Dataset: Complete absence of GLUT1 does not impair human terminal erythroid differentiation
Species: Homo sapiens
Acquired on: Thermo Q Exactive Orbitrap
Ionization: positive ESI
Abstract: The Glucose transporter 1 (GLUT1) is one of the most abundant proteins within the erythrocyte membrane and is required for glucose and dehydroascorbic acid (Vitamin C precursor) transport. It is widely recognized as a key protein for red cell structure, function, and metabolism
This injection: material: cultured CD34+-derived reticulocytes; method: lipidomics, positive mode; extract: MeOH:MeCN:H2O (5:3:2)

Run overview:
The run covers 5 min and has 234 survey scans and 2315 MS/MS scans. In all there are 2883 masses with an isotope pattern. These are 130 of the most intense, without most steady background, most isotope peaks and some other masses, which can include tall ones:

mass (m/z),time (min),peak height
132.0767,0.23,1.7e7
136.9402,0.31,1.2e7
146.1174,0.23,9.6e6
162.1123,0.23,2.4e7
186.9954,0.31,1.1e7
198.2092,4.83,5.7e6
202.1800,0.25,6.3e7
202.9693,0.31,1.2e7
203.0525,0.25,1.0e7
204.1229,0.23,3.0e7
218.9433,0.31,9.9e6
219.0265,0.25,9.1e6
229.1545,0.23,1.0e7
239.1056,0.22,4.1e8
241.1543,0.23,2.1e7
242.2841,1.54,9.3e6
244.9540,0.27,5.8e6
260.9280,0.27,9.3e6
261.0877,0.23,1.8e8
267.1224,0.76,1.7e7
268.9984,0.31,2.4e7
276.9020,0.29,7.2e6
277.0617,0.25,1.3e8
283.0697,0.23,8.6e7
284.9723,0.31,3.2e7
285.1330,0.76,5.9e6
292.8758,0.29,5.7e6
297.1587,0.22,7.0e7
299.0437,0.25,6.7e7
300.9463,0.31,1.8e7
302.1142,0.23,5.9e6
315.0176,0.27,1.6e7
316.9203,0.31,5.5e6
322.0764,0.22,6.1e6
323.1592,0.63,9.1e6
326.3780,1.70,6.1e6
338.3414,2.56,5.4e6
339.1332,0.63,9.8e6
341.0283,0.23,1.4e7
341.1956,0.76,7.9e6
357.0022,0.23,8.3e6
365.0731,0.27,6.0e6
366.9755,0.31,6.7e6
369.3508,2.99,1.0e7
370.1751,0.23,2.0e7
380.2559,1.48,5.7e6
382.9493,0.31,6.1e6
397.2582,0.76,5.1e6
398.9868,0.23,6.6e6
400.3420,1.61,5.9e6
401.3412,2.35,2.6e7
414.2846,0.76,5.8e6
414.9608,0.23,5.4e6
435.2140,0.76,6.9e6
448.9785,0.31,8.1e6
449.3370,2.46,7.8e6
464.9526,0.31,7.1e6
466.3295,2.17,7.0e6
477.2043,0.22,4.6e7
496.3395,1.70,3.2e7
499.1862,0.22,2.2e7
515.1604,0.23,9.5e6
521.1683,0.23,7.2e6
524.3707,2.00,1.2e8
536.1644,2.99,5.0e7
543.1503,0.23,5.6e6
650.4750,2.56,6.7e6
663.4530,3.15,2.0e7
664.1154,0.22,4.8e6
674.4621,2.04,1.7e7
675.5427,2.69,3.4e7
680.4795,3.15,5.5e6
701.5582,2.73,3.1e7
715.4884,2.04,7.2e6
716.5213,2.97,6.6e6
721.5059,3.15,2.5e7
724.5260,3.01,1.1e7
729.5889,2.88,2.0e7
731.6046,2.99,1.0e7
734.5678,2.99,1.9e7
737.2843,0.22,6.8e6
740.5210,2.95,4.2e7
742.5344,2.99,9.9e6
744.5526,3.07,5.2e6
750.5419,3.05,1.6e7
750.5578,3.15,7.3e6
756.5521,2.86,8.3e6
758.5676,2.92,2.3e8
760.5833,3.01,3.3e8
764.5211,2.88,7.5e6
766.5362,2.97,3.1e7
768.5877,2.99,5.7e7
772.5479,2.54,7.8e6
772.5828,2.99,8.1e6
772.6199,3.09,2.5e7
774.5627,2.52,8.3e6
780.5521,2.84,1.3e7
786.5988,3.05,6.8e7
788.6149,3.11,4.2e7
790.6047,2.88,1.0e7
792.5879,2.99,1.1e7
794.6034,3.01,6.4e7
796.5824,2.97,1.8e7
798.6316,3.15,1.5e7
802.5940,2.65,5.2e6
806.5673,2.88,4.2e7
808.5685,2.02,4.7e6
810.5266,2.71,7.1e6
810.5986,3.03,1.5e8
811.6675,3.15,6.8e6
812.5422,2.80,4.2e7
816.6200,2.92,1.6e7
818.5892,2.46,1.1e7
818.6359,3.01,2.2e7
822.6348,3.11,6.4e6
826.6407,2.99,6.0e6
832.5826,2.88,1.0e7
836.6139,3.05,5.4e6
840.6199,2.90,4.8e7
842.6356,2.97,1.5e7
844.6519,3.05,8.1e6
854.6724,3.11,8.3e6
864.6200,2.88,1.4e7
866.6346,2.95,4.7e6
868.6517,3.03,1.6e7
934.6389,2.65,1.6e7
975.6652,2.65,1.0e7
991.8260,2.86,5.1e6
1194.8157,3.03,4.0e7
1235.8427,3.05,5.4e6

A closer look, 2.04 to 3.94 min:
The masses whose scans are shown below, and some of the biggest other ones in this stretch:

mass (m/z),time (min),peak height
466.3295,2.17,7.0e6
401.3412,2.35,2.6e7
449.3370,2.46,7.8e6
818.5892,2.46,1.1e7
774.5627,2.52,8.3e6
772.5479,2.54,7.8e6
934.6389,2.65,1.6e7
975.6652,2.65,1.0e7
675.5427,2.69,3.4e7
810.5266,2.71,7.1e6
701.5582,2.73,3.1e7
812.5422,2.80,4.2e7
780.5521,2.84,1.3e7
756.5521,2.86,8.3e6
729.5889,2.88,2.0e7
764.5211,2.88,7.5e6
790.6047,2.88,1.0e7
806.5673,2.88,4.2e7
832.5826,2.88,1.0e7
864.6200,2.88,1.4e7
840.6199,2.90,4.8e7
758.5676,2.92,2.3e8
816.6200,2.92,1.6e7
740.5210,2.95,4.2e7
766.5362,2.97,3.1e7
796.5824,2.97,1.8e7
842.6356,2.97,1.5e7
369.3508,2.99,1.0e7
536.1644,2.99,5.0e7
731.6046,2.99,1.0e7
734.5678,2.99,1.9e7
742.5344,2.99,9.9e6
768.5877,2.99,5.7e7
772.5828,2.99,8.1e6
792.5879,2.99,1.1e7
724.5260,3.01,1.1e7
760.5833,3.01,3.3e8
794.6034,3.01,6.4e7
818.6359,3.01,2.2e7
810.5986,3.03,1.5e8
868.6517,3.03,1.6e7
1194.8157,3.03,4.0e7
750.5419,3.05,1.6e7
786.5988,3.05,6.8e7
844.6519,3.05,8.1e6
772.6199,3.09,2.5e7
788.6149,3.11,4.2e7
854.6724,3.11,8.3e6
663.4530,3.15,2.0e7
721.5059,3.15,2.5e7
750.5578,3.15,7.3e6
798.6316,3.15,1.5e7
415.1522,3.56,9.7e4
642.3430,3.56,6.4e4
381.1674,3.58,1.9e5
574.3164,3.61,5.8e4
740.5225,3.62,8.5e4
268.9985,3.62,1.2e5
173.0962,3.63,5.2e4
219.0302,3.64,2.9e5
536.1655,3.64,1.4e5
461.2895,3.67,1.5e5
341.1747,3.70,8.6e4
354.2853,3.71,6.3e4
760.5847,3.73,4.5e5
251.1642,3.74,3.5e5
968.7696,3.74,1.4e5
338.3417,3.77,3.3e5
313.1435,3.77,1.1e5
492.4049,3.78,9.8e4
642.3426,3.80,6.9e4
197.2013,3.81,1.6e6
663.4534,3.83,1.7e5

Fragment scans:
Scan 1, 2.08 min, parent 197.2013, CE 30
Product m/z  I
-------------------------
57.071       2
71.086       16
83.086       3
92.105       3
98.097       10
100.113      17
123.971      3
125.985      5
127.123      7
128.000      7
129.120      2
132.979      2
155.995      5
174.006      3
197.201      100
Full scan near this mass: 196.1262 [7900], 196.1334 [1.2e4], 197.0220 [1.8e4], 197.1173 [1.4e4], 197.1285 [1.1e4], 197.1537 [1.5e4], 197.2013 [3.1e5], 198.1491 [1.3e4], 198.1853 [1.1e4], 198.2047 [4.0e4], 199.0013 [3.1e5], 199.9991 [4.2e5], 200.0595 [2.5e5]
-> The ion is C12H25N2+. (p = 0.99)

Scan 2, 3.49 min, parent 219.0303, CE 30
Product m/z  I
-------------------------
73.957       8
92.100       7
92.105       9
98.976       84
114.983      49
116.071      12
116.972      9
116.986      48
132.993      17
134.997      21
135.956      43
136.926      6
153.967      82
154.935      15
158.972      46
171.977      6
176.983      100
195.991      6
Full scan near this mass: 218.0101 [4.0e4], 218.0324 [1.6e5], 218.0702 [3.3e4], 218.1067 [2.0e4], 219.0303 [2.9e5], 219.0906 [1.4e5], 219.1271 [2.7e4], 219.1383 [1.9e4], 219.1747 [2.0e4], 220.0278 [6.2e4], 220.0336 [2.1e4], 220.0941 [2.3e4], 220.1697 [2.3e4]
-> Likely inorganic or metal-containing ion. (p = 0.80) The spectrum may be mixed.

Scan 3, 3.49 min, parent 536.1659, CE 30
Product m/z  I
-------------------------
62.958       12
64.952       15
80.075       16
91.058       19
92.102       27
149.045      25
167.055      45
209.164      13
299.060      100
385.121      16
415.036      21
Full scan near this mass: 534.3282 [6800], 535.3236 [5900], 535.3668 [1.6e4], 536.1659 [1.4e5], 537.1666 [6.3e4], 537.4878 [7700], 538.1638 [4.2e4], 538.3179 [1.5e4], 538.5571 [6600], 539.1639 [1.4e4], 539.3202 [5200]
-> Likely siloxane background ion. (p = 0.95)

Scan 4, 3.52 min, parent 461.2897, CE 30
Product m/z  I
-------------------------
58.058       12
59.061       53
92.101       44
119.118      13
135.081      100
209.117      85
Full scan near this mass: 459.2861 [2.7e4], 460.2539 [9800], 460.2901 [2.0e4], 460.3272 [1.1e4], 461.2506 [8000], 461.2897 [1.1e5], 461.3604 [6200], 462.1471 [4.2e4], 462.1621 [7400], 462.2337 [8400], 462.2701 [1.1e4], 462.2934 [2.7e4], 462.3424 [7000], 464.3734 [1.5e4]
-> Tentatively CC(C)OCC(O)COc1ccc(C(C)(C)c2ccc(OCC(O)COC(C)C)cc2)cc1 (C27H40O6, [M+H]+). (p = 0.58). Class: Benzene and substituted derivatives.
Chance of each structure for C27H40O6 [M+H]+:
  CC(C)OCC(O)COc1ccc(C(C)(C)c2ccc(OCC(O)COC(C)C)cc2)cc1 (58%)
  none of these (42%)

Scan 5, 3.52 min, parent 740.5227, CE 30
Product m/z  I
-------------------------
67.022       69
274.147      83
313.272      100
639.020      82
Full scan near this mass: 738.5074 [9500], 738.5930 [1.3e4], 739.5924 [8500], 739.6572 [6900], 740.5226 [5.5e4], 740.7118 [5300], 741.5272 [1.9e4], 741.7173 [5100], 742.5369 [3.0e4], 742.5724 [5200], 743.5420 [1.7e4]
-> Best ion formula, uncertain: C41H75NO8P+. A better scan would help confirm this.

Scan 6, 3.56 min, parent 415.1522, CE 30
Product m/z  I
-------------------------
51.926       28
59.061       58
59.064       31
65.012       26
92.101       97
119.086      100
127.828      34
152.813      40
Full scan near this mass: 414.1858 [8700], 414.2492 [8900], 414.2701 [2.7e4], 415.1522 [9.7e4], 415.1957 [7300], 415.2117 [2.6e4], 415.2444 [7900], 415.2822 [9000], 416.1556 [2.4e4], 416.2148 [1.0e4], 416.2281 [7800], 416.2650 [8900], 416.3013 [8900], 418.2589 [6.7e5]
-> The ion is C21H28KO6+. Another ion of the same compound would help confirm this. Some main peaks are unassigned, so the spectrum may be mixed.

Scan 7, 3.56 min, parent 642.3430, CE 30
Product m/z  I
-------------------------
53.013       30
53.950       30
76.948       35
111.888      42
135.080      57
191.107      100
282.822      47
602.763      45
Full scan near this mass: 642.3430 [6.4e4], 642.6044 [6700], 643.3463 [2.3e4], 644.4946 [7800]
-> Tentatively CC(C)(c1ccc(OCC(O)COc2ccc(C(C)(C)c3ccc(OCC4CO4)cc3)cc2)cc1)c1ccc(OCC2CO2)cc1 (C39H44O7, [M+NH4]+). Some main peaks are unassigned, so the spectrum may be mixed.

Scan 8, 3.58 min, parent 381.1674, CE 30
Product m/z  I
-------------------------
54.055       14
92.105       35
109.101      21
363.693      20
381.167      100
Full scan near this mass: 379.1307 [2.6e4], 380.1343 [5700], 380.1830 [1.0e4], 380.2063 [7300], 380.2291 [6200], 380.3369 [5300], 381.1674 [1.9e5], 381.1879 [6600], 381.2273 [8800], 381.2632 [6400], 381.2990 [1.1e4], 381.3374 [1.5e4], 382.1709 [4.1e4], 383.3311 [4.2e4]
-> The ion is C21H26NaO5+. Another ion of the same compound would help confirm this.

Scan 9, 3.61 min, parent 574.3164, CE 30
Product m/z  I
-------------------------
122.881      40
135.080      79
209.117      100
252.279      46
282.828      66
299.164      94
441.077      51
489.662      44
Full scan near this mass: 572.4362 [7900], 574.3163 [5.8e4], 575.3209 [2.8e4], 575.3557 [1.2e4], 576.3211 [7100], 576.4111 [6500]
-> The ion is C35H44NO6+. A better scan would help confirm this.

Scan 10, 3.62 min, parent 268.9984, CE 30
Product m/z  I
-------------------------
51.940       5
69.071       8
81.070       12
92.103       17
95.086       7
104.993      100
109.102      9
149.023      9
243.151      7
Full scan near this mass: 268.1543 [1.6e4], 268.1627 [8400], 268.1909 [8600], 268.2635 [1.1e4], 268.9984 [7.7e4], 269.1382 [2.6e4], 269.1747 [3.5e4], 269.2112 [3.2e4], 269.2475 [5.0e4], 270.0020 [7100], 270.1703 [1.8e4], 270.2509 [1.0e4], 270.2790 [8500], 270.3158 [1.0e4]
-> Reads as salt cluster ion (C6H9O6Na4+). (p = 0.97) The spectrum may be mixed.

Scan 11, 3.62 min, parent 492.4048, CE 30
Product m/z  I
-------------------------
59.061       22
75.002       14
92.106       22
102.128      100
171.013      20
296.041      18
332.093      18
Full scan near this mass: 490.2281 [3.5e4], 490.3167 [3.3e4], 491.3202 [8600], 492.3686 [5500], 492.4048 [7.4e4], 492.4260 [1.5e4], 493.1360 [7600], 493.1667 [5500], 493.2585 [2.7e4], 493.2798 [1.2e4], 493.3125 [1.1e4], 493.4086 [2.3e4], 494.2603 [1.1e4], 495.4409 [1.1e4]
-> Best ion formula, uncertain: C30H54NO4+. A better scan would help confirm this. Some main peaks are unassigned, so the spectrum may be mixed.

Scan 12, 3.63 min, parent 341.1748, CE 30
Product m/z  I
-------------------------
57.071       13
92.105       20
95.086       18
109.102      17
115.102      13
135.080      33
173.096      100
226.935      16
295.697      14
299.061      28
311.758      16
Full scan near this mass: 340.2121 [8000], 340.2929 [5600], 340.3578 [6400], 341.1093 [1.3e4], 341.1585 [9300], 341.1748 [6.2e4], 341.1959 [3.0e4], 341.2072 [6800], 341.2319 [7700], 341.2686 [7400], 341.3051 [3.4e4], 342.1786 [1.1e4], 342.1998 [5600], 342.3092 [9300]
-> Best ion formula, uncertain: C21H25O4+. A better scan would help confirm this. The spectrum may be mixed.

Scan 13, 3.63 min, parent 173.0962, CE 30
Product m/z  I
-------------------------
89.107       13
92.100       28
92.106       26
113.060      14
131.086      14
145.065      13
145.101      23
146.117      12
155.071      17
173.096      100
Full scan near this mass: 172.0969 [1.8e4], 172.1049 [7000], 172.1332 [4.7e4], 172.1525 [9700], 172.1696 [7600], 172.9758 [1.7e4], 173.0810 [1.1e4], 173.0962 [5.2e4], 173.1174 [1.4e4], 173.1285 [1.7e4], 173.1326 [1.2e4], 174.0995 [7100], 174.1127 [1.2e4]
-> Mass differences fit CO to 145.101, C2H4 to 145.065, C2H2O to 131.086. Best ion formula, uncertain: C12H13O+. A better scan would help confirm this. The spectrum may be mixed.

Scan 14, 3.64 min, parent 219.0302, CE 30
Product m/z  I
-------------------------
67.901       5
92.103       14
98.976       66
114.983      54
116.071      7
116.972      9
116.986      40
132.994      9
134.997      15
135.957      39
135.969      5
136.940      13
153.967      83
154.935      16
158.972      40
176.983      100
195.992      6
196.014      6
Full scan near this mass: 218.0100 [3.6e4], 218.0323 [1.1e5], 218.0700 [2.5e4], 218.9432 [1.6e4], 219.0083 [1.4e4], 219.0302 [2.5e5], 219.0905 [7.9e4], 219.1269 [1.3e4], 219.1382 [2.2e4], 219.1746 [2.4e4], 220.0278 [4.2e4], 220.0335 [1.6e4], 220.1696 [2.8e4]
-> Likely inorganic or metal-containing ion. (p = 0.80)

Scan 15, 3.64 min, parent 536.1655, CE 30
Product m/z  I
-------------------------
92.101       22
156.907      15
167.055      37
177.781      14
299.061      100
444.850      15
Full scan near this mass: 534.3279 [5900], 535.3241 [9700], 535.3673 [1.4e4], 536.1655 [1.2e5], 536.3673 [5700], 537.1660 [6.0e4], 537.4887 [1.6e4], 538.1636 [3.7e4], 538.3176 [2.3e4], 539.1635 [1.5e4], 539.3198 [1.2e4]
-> Likely siloxane background ion. A better scan would help confirm this. (p = 0.93)

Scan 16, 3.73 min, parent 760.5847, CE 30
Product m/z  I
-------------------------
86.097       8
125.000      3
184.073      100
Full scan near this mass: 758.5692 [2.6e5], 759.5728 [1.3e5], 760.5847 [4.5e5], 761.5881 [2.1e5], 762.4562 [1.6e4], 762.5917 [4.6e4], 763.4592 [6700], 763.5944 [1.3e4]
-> Likely formula C42H82NO8P ([M+H]+, ion C42H83NO8P+). (p = 0.94)

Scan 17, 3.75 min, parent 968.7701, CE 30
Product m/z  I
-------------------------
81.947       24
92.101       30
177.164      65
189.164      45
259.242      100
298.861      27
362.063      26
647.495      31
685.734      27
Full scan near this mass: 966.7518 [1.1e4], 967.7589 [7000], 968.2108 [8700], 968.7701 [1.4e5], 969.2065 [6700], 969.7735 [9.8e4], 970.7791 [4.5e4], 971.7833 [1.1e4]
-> The ion is C63H102NO6+. (p = 0.98)

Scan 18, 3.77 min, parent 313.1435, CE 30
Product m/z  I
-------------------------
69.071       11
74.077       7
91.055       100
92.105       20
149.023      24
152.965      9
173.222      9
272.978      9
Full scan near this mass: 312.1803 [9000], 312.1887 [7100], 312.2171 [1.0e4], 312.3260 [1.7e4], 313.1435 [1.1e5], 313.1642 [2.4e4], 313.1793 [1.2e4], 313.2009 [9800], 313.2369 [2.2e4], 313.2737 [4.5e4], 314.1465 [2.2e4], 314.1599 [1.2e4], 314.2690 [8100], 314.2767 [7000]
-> [M+H]+ of C19H20O4; a weak lead is Benzyl butyl phthalate, CCCCOC(=O)c1ccccc1C(=O)OCc1ccccc1 or something close to it. (p = 0.59) The spectrum may be mixed.

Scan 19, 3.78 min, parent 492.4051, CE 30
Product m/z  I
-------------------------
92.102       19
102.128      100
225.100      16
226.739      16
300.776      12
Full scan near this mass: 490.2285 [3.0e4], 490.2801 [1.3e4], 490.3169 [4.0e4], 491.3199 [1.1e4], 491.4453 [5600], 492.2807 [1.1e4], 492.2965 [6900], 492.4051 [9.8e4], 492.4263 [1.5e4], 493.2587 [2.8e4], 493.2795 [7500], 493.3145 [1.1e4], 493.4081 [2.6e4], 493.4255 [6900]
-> Best ion formula, uncertain: C30H54NO4+. A better scan would help confirm this. (p = 0.82)

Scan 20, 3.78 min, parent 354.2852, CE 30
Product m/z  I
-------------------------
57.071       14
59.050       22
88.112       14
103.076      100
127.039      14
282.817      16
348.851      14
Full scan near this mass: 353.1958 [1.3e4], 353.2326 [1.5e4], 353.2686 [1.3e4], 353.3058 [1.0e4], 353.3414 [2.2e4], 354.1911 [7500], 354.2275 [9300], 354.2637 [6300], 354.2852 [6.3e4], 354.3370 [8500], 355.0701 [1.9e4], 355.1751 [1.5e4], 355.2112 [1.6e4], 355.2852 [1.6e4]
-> Best ion formula, uncertain: C17H40NO6+. A better scan would help confirm this. (p = 0.69).
Chance of each structure for C17H36O6 [M+NH4]+:
  CCCCCCOCCOCCOCCOCCOCCOC (14%)
  none of these (86%)

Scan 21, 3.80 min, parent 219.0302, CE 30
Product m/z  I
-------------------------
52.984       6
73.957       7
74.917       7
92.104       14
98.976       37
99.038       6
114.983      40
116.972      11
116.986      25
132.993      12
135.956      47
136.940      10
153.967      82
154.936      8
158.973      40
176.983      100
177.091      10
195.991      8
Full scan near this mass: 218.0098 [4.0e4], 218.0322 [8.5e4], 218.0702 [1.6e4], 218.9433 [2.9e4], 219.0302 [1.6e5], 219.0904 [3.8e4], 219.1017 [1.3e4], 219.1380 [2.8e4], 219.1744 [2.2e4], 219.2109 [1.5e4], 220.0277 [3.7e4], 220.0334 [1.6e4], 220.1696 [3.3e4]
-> Likely inorganic or metal-containing ion. (p = 0.80) The spectrum may be mixed.

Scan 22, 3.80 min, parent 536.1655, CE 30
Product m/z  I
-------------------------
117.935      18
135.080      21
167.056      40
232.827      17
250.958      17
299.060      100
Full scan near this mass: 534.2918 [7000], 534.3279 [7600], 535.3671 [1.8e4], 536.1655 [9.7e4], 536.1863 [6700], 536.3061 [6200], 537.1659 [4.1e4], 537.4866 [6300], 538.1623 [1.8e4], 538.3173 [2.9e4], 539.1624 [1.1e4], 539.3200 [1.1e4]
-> Likely siloxane background ion. A better scan would help confirm this. (p = 0.93)

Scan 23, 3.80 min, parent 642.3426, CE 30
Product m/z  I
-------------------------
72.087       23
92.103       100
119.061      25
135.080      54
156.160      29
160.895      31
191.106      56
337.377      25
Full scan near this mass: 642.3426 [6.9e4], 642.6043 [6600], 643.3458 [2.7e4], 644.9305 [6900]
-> Best ion formula, uncertain: C39H48NO7+. Some main peaks are unassigned, so the spectrum may be mixed.

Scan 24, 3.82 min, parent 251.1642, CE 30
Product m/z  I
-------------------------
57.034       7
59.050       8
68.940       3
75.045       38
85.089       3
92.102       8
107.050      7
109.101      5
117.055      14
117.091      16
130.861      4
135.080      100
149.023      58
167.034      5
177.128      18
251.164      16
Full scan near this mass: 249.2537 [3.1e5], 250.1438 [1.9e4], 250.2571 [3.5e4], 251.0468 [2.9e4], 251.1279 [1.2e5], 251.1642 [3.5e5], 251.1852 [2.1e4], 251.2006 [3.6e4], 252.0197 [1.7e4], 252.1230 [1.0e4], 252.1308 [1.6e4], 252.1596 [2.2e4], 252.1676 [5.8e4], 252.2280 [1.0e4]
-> The ion is C15H23O3+. (p = 0.99)

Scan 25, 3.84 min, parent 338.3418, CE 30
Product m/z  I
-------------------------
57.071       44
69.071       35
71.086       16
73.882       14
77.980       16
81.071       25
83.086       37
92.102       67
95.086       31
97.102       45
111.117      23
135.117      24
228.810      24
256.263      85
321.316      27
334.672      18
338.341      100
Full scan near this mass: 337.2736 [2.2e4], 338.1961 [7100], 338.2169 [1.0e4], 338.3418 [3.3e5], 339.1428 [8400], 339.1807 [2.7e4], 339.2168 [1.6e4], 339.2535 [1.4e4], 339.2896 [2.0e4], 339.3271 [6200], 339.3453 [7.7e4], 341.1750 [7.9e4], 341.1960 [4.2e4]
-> Mass differences fit NH3 to 321.316. Fragments with one fitting formula: 135.117 C10H15+, 111.117 C8H15+, 97.102 C7H13+, 95.086 C7H11+, 83.086 C6H11+.

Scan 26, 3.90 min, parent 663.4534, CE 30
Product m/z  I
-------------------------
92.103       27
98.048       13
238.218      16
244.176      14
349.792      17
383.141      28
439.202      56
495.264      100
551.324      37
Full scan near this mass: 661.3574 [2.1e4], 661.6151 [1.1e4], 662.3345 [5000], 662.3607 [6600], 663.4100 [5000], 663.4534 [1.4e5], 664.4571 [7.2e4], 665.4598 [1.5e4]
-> The ion is C42H64O4P+. A better scan would help confirm this.

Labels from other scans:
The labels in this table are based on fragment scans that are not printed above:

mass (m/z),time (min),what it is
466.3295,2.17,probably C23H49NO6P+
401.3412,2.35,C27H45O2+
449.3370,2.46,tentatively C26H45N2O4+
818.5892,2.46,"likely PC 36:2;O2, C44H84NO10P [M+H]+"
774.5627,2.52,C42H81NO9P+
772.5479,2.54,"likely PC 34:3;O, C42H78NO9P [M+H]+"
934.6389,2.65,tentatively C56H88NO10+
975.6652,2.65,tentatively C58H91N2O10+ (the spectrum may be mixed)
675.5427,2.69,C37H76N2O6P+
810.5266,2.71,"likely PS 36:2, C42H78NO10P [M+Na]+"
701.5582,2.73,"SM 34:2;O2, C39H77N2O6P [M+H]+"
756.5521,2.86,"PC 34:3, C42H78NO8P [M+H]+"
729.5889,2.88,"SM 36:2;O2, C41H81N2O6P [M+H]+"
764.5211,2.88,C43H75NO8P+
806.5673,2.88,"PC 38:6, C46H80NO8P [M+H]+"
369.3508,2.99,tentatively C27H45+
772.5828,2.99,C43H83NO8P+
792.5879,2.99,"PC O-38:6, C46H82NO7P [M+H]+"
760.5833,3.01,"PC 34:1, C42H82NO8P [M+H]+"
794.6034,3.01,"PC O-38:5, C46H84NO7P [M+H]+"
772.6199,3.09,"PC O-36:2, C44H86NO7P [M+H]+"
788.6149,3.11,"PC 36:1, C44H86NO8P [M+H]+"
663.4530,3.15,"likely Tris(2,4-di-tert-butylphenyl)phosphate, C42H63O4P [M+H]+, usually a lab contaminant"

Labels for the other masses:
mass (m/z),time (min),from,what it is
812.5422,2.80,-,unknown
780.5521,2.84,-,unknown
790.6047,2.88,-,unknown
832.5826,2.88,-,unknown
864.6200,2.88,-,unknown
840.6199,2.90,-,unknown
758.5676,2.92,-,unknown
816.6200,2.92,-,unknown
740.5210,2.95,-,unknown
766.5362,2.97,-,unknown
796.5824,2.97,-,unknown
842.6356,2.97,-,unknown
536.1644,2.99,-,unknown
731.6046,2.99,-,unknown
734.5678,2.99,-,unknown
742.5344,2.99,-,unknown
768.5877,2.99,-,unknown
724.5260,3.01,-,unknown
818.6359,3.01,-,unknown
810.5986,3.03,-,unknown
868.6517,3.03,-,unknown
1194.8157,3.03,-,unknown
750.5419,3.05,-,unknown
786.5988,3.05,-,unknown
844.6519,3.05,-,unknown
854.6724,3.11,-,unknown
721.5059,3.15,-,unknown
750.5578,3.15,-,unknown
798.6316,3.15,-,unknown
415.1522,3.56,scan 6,probably C21H28KO6+ (the spectrum may be mixed)
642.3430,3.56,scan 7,"tentatively CC(C)(c1ccc(OCC(O)COc2ccc(C(C)(C)c3ccc(OCC4CO4)cc3)cc2)cc1)c1ccc(OCC2CO2)cc1, C39H44O7 [M+NH4]+ (the spectrum may be mixed), usually a lab contaminant"
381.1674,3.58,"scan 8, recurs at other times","probably C21H26NaO5+ (perhaps background, or a peak's tail)"
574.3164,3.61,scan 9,probably C35H44NO6+
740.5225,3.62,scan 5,tentatively C41H75NO8P+
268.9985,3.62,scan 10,probably a salt cluster ion
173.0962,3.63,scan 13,tentatively C12H13O+ (the spectrum may be mixed)
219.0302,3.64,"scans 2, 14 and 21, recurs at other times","probably an inorganic or metal-containing ion (perhaps background, or a peak's tail)"
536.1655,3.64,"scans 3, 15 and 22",probably a siloxane background ion
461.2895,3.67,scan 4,"tentatively CC(C)OCC(O)COc1ccc(C(C)(C)c2ccc(OCC(O)COC(C)C)cc2)cc1, C27H40O6 [M+H]+, usually a lab contaminant"
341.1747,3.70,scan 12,tentatively C21H25O4+ (the spectrum may be mixed)
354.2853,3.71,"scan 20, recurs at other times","tentatively C17H40NO6+ (perhaps background, or a peak's tail)"
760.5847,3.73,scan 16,probably C42H82NO8P [M+H]+
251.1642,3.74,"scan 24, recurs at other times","C15H23O3+ (perhaps background, or a peak's tail)"
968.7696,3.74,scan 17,C63H102NO6+
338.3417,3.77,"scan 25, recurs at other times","unknown (perhaps background, or a peak's tail)"
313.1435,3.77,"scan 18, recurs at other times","tentatively Benzyl butyl phthalate or an isomer, C19H20O4 [M+H]+ (the spectrum may be mixed), usually a lab contaminant (perhaps background, or a peak's tail)"
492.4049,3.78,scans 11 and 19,tentatively C30H54NO4+ (the spectrum may be mixed)
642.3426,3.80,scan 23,tentatively C39H48NO7+ (the spectrum may be mixed)
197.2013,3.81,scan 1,C12H25N2+
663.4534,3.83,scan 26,probably C42H64O4P+